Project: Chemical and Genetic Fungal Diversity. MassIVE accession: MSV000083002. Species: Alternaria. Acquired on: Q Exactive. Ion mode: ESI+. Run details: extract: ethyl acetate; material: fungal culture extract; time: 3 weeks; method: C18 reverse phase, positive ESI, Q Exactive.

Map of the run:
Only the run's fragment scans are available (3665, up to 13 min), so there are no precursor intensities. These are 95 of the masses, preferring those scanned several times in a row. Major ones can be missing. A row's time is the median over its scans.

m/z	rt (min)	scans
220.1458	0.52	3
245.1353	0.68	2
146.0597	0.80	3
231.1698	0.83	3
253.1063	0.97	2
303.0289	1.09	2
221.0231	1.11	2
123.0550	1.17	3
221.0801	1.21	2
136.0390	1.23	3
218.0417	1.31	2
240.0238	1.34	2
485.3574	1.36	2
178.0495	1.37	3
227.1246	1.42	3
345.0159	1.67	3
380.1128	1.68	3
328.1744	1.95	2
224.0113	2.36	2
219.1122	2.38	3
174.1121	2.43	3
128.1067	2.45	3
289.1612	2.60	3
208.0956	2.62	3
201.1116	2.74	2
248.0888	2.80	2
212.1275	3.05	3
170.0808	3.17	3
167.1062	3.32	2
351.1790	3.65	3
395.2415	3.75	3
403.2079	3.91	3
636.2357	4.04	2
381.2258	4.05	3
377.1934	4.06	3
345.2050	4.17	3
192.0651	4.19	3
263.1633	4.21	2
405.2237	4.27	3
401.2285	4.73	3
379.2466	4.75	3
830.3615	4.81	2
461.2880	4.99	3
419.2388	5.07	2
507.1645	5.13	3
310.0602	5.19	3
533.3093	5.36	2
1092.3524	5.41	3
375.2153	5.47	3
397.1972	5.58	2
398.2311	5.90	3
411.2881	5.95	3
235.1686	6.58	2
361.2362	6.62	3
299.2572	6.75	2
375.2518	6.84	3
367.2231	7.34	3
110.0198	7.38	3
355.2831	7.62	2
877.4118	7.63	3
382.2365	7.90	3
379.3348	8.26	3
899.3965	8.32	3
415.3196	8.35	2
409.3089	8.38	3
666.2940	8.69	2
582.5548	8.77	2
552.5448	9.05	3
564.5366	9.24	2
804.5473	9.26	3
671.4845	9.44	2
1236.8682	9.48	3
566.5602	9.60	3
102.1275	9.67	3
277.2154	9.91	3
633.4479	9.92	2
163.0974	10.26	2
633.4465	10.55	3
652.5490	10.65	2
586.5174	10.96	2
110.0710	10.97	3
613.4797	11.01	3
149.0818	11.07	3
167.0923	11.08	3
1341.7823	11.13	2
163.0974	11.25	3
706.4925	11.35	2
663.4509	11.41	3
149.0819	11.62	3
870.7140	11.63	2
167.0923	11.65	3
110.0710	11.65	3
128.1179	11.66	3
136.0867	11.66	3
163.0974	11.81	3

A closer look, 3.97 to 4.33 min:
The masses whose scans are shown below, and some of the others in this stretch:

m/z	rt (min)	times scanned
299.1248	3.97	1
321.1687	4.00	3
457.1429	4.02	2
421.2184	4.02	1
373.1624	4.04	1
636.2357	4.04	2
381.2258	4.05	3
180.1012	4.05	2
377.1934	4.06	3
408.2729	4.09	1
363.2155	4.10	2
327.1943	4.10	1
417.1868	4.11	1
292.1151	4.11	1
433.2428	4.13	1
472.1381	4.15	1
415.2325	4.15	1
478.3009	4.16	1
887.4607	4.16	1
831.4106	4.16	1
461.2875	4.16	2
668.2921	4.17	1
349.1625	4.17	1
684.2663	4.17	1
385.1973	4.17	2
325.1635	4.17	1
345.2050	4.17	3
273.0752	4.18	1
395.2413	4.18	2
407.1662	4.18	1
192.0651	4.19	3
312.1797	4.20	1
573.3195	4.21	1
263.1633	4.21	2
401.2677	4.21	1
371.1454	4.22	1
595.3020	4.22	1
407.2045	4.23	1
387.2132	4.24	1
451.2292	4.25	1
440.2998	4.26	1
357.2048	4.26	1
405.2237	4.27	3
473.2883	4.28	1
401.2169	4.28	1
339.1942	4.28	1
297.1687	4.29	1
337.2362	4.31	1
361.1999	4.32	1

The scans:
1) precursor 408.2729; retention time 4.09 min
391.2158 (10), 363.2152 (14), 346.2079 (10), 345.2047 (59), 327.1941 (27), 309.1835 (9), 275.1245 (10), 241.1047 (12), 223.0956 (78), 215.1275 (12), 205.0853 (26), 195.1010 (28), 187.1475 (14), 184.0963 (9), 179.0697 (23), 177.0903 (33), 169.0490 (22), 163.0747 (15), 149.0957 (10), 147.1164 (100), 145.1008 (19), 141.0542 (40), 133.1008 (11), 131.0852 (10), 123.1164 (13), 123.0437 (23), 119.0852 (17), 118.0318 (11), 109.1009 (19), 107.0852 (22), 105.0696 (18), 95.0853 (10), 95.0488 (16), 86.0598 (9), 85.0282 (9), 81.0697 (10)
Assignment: The ion is C23H38NO5+. Confidence 0.93.
Annotated peaks:
  81.0697 C6H9+
  85.0282 C4H5O2+
  95.0488 C6H7O+
  95.0853 C7H11+
  105.0696 C8H9+
  107.0852 C8H11+
  109.1009 C8H13+
  119.0852 C9H11+
  123.0437 C7H7O2+
  123.1164 C9H15+
  131.0852 C10H11+
  133.1008 C10H13+
  141.0542 C7H9O3+
  145.1008 C11H13+
  147.1164 C11H15+
  149.0957 C10H13O+
  163.0747 C10H11O2+
  169.0490 C8H9O4+
  177.0903 C11H13O2+
  179.0697 C10H11O3+
  184.0963 C9H14NO3+
  187.1475 C14H19+
  195.1010 C11H15O3+
  205.0853 C12H13O3+
  215.1275 C11H19O4+
  223.0956 C12H15O4+
  309.1835 C21H25O2+
  327.1941 C21H27O3+
  345.2047 C21H29O4+
  363.2152 C21H31O5+ (C2H7N lost)

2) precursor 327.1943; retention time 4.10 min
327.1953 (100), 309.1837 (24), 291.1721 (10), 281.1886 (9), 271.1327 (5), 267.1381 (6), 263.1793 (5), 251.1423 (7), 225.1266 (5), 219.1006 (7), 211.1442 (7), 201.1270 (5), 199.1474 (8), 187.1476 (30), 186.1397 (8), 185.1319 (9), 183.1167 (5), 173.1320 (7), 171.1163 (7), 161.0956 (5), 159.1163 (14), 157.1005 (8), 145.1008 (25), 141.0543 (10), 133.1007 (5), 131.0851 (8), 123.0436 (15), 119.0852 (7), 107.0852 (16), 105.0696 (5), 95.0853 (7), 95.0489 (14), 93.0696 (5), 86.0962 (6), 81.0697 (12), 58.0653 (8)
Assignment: Precursor ion composition C21H27O3+; no structure assigned.
Annotated peaks:
  81.0697 C6H9+
  93.0696 C7H9+
  95.0489 C6H7O+
  95.0853 C7H11+
  105.0696 C8H9+
  107.0852 C8H11+
  119.0852 C9H11+
  123.0436 C7H7O2+
  131.0851 C10H11+
  133.1007 C10H13+
  141.0543 C7H9O3+
  145.1008 C11H13+
  157.1005 C12H13+
  159.1163 C12H15+
  161.0956 C11H13O+
  171.1163 C13H15+
  173.1320 C13H17+
  183.1167 C14H15+
  185.1319 C14H17+
  186.1397 C14H18+•
  187.1476 C14H19+
  199.1474 C15H19+
  201.1270 C14H17O+
  219.1006 C13H15O3+
  225.1266 C16H17O+
  251.1423 C18H19O+ (C3H8O2 lost)
  263.1793 C20H23+ (CH2O2 + H2O lost)
  267.1381 C18H19O2+ (C3H8O lost)
  271.1327 C17H19O3+ (C4H8 lost)
  281.1886 C20H25O+ (CH2O2 lost)
  309.1837 C21H25O2+ (H2O lost)
  327.1953 C21H27O3+ precursor

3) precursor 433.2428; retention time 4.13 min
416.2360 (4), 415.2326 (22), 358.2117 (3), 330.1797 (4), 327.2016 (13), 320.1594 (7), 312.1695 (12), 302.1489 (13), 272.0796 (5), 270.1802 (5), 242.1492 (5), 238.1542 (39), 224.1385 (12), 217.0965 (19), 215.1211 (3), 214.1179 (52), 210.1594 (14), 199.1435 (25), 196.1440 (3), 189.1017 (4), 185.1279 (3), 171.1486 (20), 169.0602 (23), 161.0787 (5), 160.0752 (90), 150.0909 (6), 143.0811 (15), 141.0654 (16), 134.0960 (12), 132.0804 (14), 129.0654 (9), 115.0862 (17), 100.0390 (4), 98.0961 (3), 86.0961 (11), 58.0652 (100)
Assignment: Tentatively CC(C)CC1NC(=O)C(C)N(C)C(=O)CNC(=O)C(C(O)c2ccccc2)N(C)C1=O or a related isomer (C22H32N4O5, [M+H]+). Confidence 0.66.
Annotated peaks:
  58.0652 C3H8N+
  86.0961 C5H12N+
  100.0390 C4H6NO2+
  115.0862 C5H11N2O+
  129.0654 C5H9N2O2+
  132.0804 C9H10N+
  134.0960 C9H12N+
  141.0654 C6H9N2O2+
  143.0811 C6H11N2O2+
  150.0909 C9H12NO+
  160.0752 C10H10NO+
  169.0602 C7H9N2O3+
  171.1486 C9H19N2O+
  189.1017 C11H13N2O+
  199.1435 C10H19N2O2+
  210.1594 C11H20N3O+
  214.1179 C9H16N3O3+
  217.0965 C12H13N2O2+
  224.1385 C11H18N3O2+
  238.1542 C12H20N3O2+
  242.1492 C11H20N3O3+
  270.1802 C13H24N3O3+
  302.1489 C16H20N3O3+
  312.1695 C18H22N3O2+
  320.1594 C16H22N3O4+
  327.2016 C15H27N4O4+
  415.2326 C22H31N4O4+ (H2O lost)

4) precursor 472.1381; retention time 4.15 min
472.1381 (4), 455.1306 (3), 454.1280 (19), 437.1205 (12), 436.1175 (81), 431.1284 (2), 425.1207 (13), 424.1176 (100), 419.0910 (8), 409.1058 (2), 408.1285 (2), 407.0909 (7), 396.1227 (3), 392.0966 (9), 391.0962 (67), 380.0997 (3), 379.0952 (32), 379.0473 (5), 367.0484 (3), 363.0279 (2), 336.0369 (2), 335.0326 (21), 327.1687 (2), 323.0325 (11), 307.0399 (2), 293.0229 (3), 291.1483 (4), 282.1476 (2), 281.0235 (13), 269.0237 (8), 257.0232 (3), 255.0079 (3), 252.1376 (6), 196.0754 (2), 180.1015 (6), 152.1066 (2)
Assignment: Mass differences fit H2O to 454.1280, 2 H2O to 436.1175. No formula scored well. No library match.

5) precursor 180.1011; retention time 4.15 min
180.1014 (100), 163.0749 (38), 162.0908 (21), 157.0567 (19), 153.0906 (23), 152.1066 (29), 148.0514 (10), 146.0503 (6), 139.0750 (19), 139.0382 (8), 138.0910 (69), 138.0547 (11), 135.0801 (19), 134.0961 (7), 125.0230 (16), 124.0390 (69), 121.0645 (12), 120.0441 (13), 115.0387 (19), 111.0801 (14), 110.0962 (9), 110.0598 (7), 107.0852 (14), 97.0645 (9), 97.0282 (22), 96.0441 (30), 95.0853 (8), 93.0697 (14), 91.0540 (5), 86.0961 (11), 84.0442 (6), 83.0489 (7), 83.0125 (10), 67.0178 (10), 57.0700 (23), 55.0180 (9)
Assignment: Ion formula probably C10H14NO2+. Confidence 0.87.
Annotated peaks:
  55.0180 C3H3O+
  57.0700 C4H9+
  67.0178 C4H3O+
  83.0125 C4H3O2+ (C6H11N lost)
  83.0489 C5H7O+ (C5H7NO lost)
  84.0442 C4H6NO+ (C6H8O lost)
  91.0540 C7H7+ (C3H7NO2 lost)
  93.0697 C7H9+ (C3H5NO2 lost)
  95.0853 C7H11+ (C3H3NO2 lost)
  96.0441 C5H6NO+ (C5H8O lost)
  97.0282 C5H5O2+ (C5H9N lost)
  97.0645 C6H9O+ (C4H5NO lost)
  107.0852 C8H11+ (C2H3NO2 lost)
  110.0598 C6H8NO+ (C4H6O lost)
  110.0962 C7H12N+ (C3H2O2 lost)
  111.0801 C7H11O+ (C3H3NO lost)
  120.0441 C7H6NO+ (C3H8O lost)
  121.0645 C8H9O+ (C2H5NO lost)
  124.0390 C6H6NO2+ (C4H8 lost)
  134.0961 C9H12N+ (CH2O2 lost)
  135.0801 C9H11O+ (CH3NO lost)
  138.0547 C7H8NO2+ (C3H6 lost)
  138.0910 C8H12NO+ (C2H2O lost)
  139.0750 C8H11O2+ (C2H3N lost)
  148.0514 C9H8O2+•
  152.1066 C9H14NO+ (CO lost)
  153.0906 C9H13O2+ (HCN lost)
  162.0908 C10H12NO+ (H2O lost)
  163.0749 C10H11O2+ (NH3 lost)
  180.1014 C10H14NO2+ precursor

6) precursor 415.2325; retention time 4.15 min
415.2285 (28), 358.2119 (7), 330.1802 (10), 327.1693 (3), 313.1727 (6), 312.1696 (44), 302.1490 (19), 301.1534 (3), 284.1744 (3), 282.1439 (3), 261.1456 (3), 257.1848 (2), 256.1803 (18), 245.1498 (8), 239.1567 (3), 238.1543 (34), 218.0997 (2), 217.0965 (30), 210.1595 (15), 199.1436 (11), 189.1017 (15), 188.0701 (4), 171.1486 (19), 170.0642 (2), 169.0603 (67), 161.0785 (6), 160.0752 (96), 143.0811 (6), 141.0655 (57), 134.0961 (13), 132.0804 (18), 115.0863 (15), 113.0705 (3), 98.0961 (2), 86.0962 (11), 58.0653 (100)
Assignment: Tentatively Tentoxin, CC(C)CC1NC(=O)C(C)N(C)C(=O)CNC(=O)C(=Cc2ccccc2)N(C)C1=O or a related isomer (C22H30N4O4, [M+H]+). Confidence 0.67. Likely class: Carboxylic acids and derivatives.
Annotated peaks:
  58.0653 C3H8N+
  86.0962 C5H12N+
  115.0863 C5H11N2O+
  132.0804 C9H10N+
  134.0961 C9H12N+
  141.0655 C6H9N2O2+
  143.0811 C6H11N2O2+
  160.0752 C10H10NO+
  169.0603 C7H9N2O3+
  171.1486 C9H19N2O+
  188.0701 C11H10NO2+
  189.1017 C11H13N2O+
  199.1436 C10H19N2O2+
  210.1595 C11H20N3O+
  217.0965 C12H13N2O2+
  238.1543 C12H20N3O2+
  245.1498 C11H21N2O4+
  256.1803 C16H22N3+
  302.1490 C16H20N3O3+
  312.1696 C18H22N3O2+
  330.1802 C18H24N3O3+ (C4H7NO lost)
  358.2119 C20H28N3O3+ (C2H3NO lost)
  415.2285 C22H31N4O4+ precursor

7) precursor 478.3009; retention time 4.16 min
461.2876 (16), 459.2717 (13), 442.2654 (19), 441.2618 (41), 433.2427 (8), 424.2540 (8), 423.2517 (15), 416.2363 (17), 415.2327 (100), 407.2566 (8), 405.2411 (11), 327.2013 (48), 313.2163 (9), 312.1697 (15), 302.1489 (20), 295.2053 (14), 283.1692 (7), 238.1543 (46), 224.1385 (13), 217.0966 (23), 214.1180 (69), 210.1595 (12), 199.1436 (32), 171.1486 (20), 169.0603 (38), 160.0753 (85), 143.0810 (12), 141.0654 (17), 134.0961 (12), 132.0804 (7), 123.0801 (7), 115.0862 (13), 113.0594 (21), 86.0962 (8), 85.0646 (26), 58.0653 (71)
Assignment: Low-mass fragments fit 171.1486 C9H19N2O+, 169.0603 C7H9N2O3+, 143.0810 C6H11N2O2+, 141.0654 C6H9N2O2+, 134.0961 C9H12N+, 132.0804 C9H10N+, 123.0801 C8H11O+, 115.0862 C5H11N2O+, 113.0594 C6H9O2+, 86.0962 C5H12N+, 85.0646 C5H9O+, 58.0653 C3H8N+. Ranked ion formulas (unconfirmed): C24H40N5O5+ 0.10. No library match.

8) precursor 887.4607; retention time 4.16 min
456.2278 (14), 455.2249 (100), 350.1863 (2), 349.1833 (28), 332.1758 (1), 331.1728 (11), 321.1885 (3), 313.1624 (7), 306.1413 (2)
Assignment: Comes out with scan 3, and together they fit one molecule, C22H32N4O5, as [M+H]+ there and [2M+Na]+ here. That would make the ion C44H64N8NaO10+.

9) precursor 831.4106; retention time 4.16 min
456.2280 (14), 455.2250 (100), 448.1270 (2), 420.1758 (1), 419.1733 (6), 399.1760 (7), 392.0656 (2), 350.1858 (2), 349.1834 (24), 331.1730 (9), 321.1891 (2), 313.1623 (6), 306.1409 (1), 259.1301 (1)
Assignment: Ion formula probably C42H64NaO15+. Confidence 0.71.
Annotated peaks:
  313.1623 C14H26NaO6+
  331.1730 C14H28NaO7+
  349.1834 C14H30NaO8+
  399.1760 C21H28NaO6+
Chance of each structure for C42H64O15 [M+Na]+:
  COC1CC(OC2C(C)OC(OC3C(C)OC(OC4CC5=CCC6C(=O)OC7COC8(C)OC=C(CCC6C5(C)CC4O)C78)CC3OC)CC2OC)OC(C)C1O 0.14
  something else 0.86

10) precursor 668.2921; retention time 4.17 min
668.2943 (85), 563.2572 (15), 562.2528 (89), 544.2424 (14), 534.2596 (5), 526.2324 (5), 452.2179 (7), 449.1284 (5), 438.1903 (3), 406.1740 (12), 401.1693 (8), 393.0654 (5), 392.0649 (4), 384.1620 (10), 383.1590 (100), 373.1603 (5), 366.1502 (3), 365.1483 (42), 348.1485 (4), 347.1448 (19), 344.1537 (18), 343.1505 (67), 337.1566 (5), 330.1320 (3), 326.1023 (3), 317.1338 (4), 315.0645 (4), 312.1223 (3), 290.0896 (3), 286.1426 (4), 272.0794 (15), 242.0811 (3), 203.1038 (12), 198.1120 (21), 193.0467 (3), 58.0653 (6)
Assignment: Low-mass fragments fit 58.0653 C3H8N+. Ranked ion formulas (unconfirmed): C36H43N3NaO8+ 0.11. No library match.

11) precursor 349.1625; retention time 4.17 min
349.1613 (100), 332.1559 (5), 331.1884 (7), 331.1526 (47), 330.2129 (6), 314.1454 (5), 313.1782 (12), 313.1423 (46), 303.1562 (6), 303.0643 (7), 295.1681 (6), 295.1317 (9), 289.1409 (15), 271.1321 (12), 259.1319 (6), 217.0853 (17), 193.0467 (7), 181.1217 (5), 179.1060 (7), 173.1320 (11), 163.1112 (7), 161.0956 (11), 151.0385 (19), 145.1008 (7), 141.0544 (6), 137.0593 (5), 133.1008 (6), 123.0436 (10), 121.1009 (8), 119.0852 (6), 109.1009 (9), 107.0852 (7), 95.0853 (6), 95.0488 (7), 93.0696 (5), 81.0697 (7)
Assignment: Mass differences fit H2O to 331.1526, 2 H2O to 313.1423, C2H4O2 to 289.1409, C6H8O6 to 173.1320. Ranked ion formulas (unconfirmed): C19H25O6+ 0.75. The first would be C19H24O6 as [M+H]+. Under C19H25O6+: fragments: 331.1526 C19H23O5+, 313.1423 C19H21O4+, 295.1317 C19H19O3+, 271.1321 C17H19O3+, 259.1319 C16H19O3+, 217.0853 C13H13O3+, 181.1217 C11H17O2+, 179.1060 C11H15O2+, 173.1320 C13H17+, 163.1112 C11H15O+, 161.0956 C11H13O+, 151.0385 C8H7O3+, 145.1008 C11H13+, 141.0544 C7H9O3+, 137.0593 C8H9O2+, 133.1008 C10H13+, 123.0436 C7H7O2+, 119.0852 C9H11+, 109.1009 C8H13+, 107.0852 C8H11+, 95.0853 C7H11+, 95.0488 C6H7O+, 93.0696 C7H9+, 81.0697 C6H9+. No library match.

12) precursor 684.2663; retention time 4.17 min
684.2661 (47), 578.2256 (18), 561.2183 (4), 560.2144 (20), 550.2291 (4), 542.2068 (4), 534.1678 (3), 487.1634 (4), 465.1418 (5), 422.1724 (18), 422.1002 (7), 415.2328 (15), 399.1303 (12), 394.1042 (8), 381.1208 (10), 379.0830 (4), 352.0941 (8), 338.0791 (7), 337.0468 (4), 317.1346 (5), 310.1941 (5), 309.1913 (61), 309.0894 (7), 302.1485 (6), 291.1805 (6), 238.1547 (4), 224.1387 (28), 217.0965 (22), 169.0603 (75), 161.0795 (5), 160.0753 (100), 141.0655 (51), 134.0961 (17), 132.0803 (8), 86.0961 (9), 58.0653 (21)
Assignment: Low-mass fragments fit 169.0603 C7H9N2O3+, 141.0655 C6H9N2O2+, 134.0961 C9H12N+, 132.0803 C9H10N+, 86.0961 C5H12N+, 58.0653 C3H8N+. No formula scored well. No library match.

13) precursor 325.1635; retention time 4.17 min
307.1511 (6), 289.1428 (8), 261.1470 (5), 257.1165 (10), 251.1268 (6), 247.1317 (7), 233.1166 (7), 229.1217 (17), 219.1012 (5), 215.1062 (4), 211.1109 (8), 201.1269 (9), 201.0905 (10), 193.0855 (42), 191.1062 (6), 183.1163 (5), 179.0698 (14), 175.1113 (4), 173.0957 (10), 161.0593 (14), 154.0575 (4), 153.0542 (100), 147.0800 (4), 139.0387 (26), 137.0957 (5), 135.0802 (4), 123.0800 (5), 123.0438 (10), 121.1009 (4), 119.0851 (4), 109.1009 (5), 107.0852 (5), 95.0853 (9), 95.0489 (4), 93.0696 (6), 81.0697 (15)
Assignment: Likely formula C17H24O6 ([M+H]+, ion C17H25O6+). Confidence 0.83.
Annotated peaks:
  81.0697 C6H9+
  93.0696 C7H9+
  95.0489 C6H7O+
  95.0853 C7H11+
  107.0852 C8H11+
  109.1009 C8H13+
  119.0851 C9H11+
  123.0438 C7H7O2+
  123.0800 C8H11O+
  135.0802 C9H11O+
  137.0957 C9H13O+
  139.0387 C7H7O3+
  147.0800 C10H11O+
  153.0542 C8H9O3+
  161.0593 C10H9O2+
  173.0957 C12H13O+
  175.1113 C12H15O+
  179.0698 C10H11O3+
  183.1163 C14H15+
  191.1062 C12H15O2+
  193.0855 C11H13O3+
  201.1269 C14H17O+
  211.1109 C15H15O+
  215.1062 C14H15O2+
  219.1012 C13H15O3+
  229.1217 C15H17O2+
  233.1166 C14H17O3+ (C3H8O3 lost)
  247.1317 C15H19O3+ (C2H6O3 lost)
  251.1268 C14H19O4+ (C3H6O2 lost)
  257.1165 C16H17O3+
  261.1470 C16H21O3+ (CH2O2 + H2O lost)
  289.1428 C17H21O4+ (2 H2O lost)

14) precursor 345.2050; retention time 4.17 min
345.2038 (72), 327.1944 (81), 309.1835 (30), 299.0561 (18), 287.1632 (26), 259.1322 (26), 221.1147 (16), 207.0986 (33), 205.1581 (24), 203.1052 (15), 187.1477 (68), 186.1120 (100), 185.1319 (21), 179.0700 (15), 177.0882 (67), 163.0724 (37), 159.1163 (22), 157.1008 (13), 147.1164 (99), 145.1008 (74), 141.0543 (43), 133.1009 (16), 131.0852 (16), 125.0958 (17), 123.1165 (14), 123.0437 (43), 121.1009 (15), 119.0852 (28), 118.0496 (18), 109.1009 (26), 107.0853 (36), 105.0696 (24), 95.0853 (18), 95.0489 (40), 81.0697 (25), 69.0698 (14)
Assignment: Likely formula C21H28O4 ([M+H]+, ion C21H29O4+). Confidence 0.74.
Annotated peaks:
  69.0698 C5H9+
  81.0697 C6H9+
  95.0489 C6H7O+
  95.0853 C7H11+
  105.0696 C8H9+
  107.0853 C8H11+
  109.1009 C8H13+
  119.0852 C9H11+
  123.0437 C7H7O2+
  123.1165 C9H15+
  125.0958 C8H13O+
  131.0852 C10H11+
  133.1009 C10H13+
  141.0543 C7H9O3+
  145.1008 C11H13+
  147.1164 C11H15+
  157.1008 C12H13+
  159.1163 C12H15+
  179.0700 C10H11O3+
  185.1319 C14H17+
  187.1477 C14H19+
  203.1052 C13H15O2+
  205.1581 C14H21O+
  259.1322 C16H19O3+ (C5H10O lost)
  287.1632 C18H23O3+ (C3H6O lost)
  309.1835 C21H25O2+ (2 H2O lost)
  327.1944 C21H27O3+ (H2O lost)
  345.2038 C21H29O4+ precursor

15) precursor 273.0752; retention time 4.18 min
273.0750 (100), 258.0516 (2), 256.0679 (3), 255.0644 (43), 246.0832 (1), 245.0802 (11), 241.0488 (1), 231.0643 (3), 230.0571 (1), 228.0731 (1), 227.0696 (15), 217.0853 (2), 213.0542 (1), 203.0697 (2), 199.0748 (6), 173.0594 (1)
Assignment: The ion is C15H13O5+. Confidence 1.00.
Annotated peaks:
  199.0748 C13H11O2+ (C2H2O3 lost)
  217.0853 C13H13O3+ (C2O2 lost)
  227.0696 C14H11O3+ (CH2O2 lost)
  231.0643 C13H11O4+ (C2H2O lost)
  245.0802 C14H13O4+ (CO lost)
  255.0644 C15H11O4+ (H2O lost)
  273.0750 C15H13O5+ precursor

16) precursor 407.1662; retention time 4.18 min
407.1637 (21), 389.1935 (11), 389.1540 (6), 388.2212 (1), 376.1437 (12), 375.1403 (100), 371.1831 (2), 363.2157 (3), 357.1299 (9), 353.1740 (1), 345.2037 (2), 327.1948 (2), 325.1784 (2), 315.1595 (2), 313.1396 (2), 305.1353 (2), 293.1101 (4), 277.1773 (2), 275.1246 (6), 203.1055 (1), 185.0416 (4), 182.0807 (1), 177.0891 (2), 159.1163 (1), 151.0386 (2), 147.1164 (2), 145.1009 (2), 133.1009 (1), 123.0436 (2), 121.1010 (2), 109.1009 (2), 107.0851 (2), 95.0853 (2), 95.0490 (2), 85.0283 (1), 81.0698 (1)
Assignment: Likely formula C19H28O8 ([M+Na]+, ion C19H28NaO8+). Confidence 0.96.
Annotated peaks:
  275.1246 C14H20NaO4+
  375.1403 C18H24NaO7+ (CH4O lost)
  407.1637 C19H28NaO8+ precursor

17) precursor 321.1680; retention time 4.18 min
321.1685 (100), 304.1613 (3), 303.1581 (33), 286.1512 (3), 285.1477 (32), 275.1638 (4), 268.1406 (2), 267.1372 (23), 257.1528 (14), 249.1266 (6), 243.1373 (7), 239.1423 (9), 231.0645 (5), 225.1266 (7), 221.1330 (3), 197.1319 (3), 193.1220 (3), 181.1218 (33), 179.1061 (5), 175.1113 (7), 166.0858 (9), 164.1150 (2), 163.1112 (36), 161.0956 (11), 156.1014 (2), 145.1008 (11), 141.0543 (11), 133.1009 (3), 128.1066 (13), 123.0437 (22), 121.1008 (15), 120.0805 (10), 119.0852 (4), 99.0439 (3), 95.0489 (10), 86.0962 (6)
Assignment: Mass differences fit H2O to 303.1581, 2 H2O to 285.1477, 3 H2O to 267.1372, CH2O2 + H2O to 257.1528. Low-mass fragments fit 163.1112 C11H15O+, 156.1014 C8H14NO2+, 145.1008 C11H13+, 141.0543 C7H9O3+, 133.1009 C10H13+, 128.1066 C7H14NO+, 123.0437 C7H7O2+, 120.0805 C8H10N+, 119.0852 C9H11+, 99.0439 C5H7O2+, 95.0489 C6H7O+, 86.0962 C5H12N+. No formula scored well. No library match.

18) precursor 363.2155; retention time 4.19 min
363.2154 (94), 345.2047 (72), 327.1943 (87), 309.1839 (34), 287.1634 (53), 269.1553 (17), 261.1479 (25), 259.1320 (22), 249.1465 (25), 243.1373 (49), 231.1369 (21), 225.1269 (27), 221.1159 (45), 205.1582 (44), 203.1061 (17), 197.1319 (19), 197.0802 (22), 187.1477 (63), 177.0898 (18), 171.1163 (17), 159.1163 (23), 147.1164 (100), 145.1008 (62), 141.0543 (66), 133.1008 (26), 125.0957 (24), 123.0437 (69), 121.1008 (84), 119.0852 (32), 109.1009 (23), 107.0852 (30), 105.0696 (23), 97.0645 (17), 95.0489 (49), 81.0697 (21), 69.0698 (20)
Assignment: The ion is C21H31O5+. Confidence 1.00.
Annotated peaks:
  69.0698 C5H9+
  81.0697 C6H9+
  95.0489 C6H7O+
  97.0645 C6H9O+
  105.0696 C8H9+
  107.0852 C8H11+
  109.1009 C8H13+
  119.0852 C9H11+
  123.0437 C7H7O2+
  125.0957 C8H13O+
  133.1008 C10H13+
  141.0543 C7H9O3+
  145.1008 C11H13+
  147.1164 C11H15+
  159.1163 C12H15+
  171.1163 C13H15+
  177.0898 C11H13O2+
  187.1477 C14H19+
  197.0802 C10H13O4+
  197.1319 C15H17+
  203.1061 C13H15O2+
  205.1582 C14H21O+
  221.1159 C13H17O3+
  231.1369 C15H19O2+
  243.1373 C16H19O2+
  259.1320 C16H19O3+
  261.1479 C16H21O3+
  287.1634 C18H23O3+ (C3H8O2 lost)
  309.1839 C21H25O2+ (3 H2O lost)
  327.1943 C21H27O3+ (2 H2O lost)
  345.2047 C21H29O4+ (H2O lost)
  363.2154 C21H31O5+ precursor

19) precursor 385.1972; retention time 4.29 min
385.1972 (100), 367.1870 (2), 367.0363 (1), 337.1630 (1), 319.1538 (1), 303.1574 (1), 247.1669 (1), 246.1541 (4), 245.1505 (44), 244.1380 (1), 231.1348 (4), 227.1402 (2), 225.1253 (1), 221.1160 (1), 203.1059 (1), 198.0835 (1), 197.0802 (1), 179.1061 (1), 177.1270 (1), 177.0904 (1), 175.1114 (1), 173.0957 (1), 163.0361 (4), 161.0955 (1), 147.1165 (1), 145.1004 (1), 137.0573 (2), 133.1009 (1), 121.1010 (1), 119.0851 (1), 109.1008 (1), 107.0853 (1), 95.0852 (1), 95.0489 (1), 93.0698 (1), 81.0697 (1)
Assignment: Likely formula C21H30O5 ([M+Na]+, ion C21H30NaO5+). Confidence 0.79.
Annotated peaks:
  137.0573 C6H10NaO2+
  163.0361 C7H8NaO3+
  227.1402 C14H20NaO+
  231.1348 C13H20NaO2+
  245.1505 C14H22NaO2+
  367.1870 C21H28NaO4+ (H2O lost)
  385.1972 C21H30NaO5+ precursor

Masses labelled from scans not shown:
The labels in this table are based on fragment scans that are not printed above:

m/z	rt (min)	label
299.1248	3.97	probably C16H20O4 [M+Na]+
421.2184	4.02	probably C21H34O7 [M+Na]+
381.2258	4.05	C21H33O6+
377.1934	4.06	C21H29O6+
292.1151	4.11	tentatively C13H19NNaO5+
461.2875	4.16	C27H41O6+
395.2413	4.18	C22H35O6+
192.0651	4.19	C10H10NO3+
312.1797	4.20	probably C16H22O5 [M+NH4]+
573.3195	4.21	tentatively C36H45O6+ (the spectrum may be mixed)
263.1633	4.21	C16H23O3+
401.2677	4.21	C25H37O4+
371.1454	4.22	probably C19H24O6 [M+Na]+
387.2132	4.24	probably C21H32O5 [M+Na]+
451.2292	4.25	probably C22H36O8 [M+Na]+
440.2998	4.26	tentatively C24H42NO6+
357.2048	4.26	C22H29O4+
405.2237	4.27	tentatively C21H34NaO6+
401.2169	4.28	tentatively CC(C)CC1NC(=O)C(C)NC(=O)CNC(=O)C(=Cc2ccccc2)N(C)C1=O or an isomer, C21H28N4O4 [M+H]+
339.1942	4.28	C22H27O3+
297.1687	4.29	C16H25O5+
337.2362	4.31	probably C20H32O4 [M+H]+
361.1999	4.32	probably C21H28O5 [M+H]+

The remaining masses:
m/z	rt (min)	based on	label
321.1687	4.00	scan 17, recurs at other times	unassigned (perhaps background, or a peak's tail)
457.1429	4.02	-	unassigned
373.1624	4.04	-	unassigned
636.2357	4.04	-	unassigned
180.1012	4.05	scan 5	tentatively C10H14NO2+
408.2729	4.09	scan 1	C23H38NO5+
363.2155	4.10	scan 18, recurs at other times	C21H31O5+ (perhaps background, or a peak's tail)
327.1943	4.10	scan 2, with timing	probably [M+H-H2O]+ of the molecule that gives 345.2050 (C21H28O4)
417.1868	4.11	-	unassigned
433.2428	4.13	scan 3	tentatively CC(C)CC1NC(=O)C(C)N(C)C(=O)CNC(=O)C(C(O)c2ccccc2)N(C)C1=O or an isomer, C22H32N4O5 [M+H]+
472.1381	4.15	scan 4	unassigned
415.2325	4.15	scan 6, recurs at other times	tentatively Tentoxin or an isomer, C22H30N4O4 [M+H]+ (perhaps background, or a peak's tail)
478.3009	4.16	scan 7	unassigned
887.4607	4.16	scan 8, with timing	probably [2M+Na]+ of the molecule that gives 433.2428 (C22H32N4O5)
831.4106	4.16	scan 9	tentatively C42H64NaO15+
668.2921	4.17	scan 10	unassigned
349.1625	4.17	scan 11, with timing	probably [M+H]+ of the molecule that gives 371.1454 (C19H24O6)
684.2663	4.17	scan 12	unassigned
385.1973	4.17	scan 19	probably C21H30O5 [M+Na]+
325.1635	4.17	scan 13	probably C17H24O6 [M+H]+
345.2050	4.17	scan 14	probably C21H28O4 [M+H]+
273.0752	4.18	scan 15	C15H13O5+
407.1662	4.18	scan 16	probably C19H28O8 [M+Na]+
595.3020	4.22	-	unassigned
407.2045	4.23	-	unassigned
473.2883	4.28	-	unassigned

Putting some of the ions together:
- At 4.13 min, 2 masses probably come from one molecule, tentatively CC(C)CC1NC(=O)C(C)N(C)C(=O)CNC(=O)C(C(O)c2ccccc2)N(C)C1=O or an isomer (C22H32N4O5): 433.2428 [M+H]+ and 887.4607 [2M+Na]+.
- At 4.17 min, 2 masses probably come from one molecule, C21H28O4: 345.2050 [M+H]+ and 327.1943 [M+H-H2O]+.
- At 4.22 min, 2 masses probably come from one molecule, C19H24O6: 371.1454 [M+Na]+ and 349.1625 [M+H]+.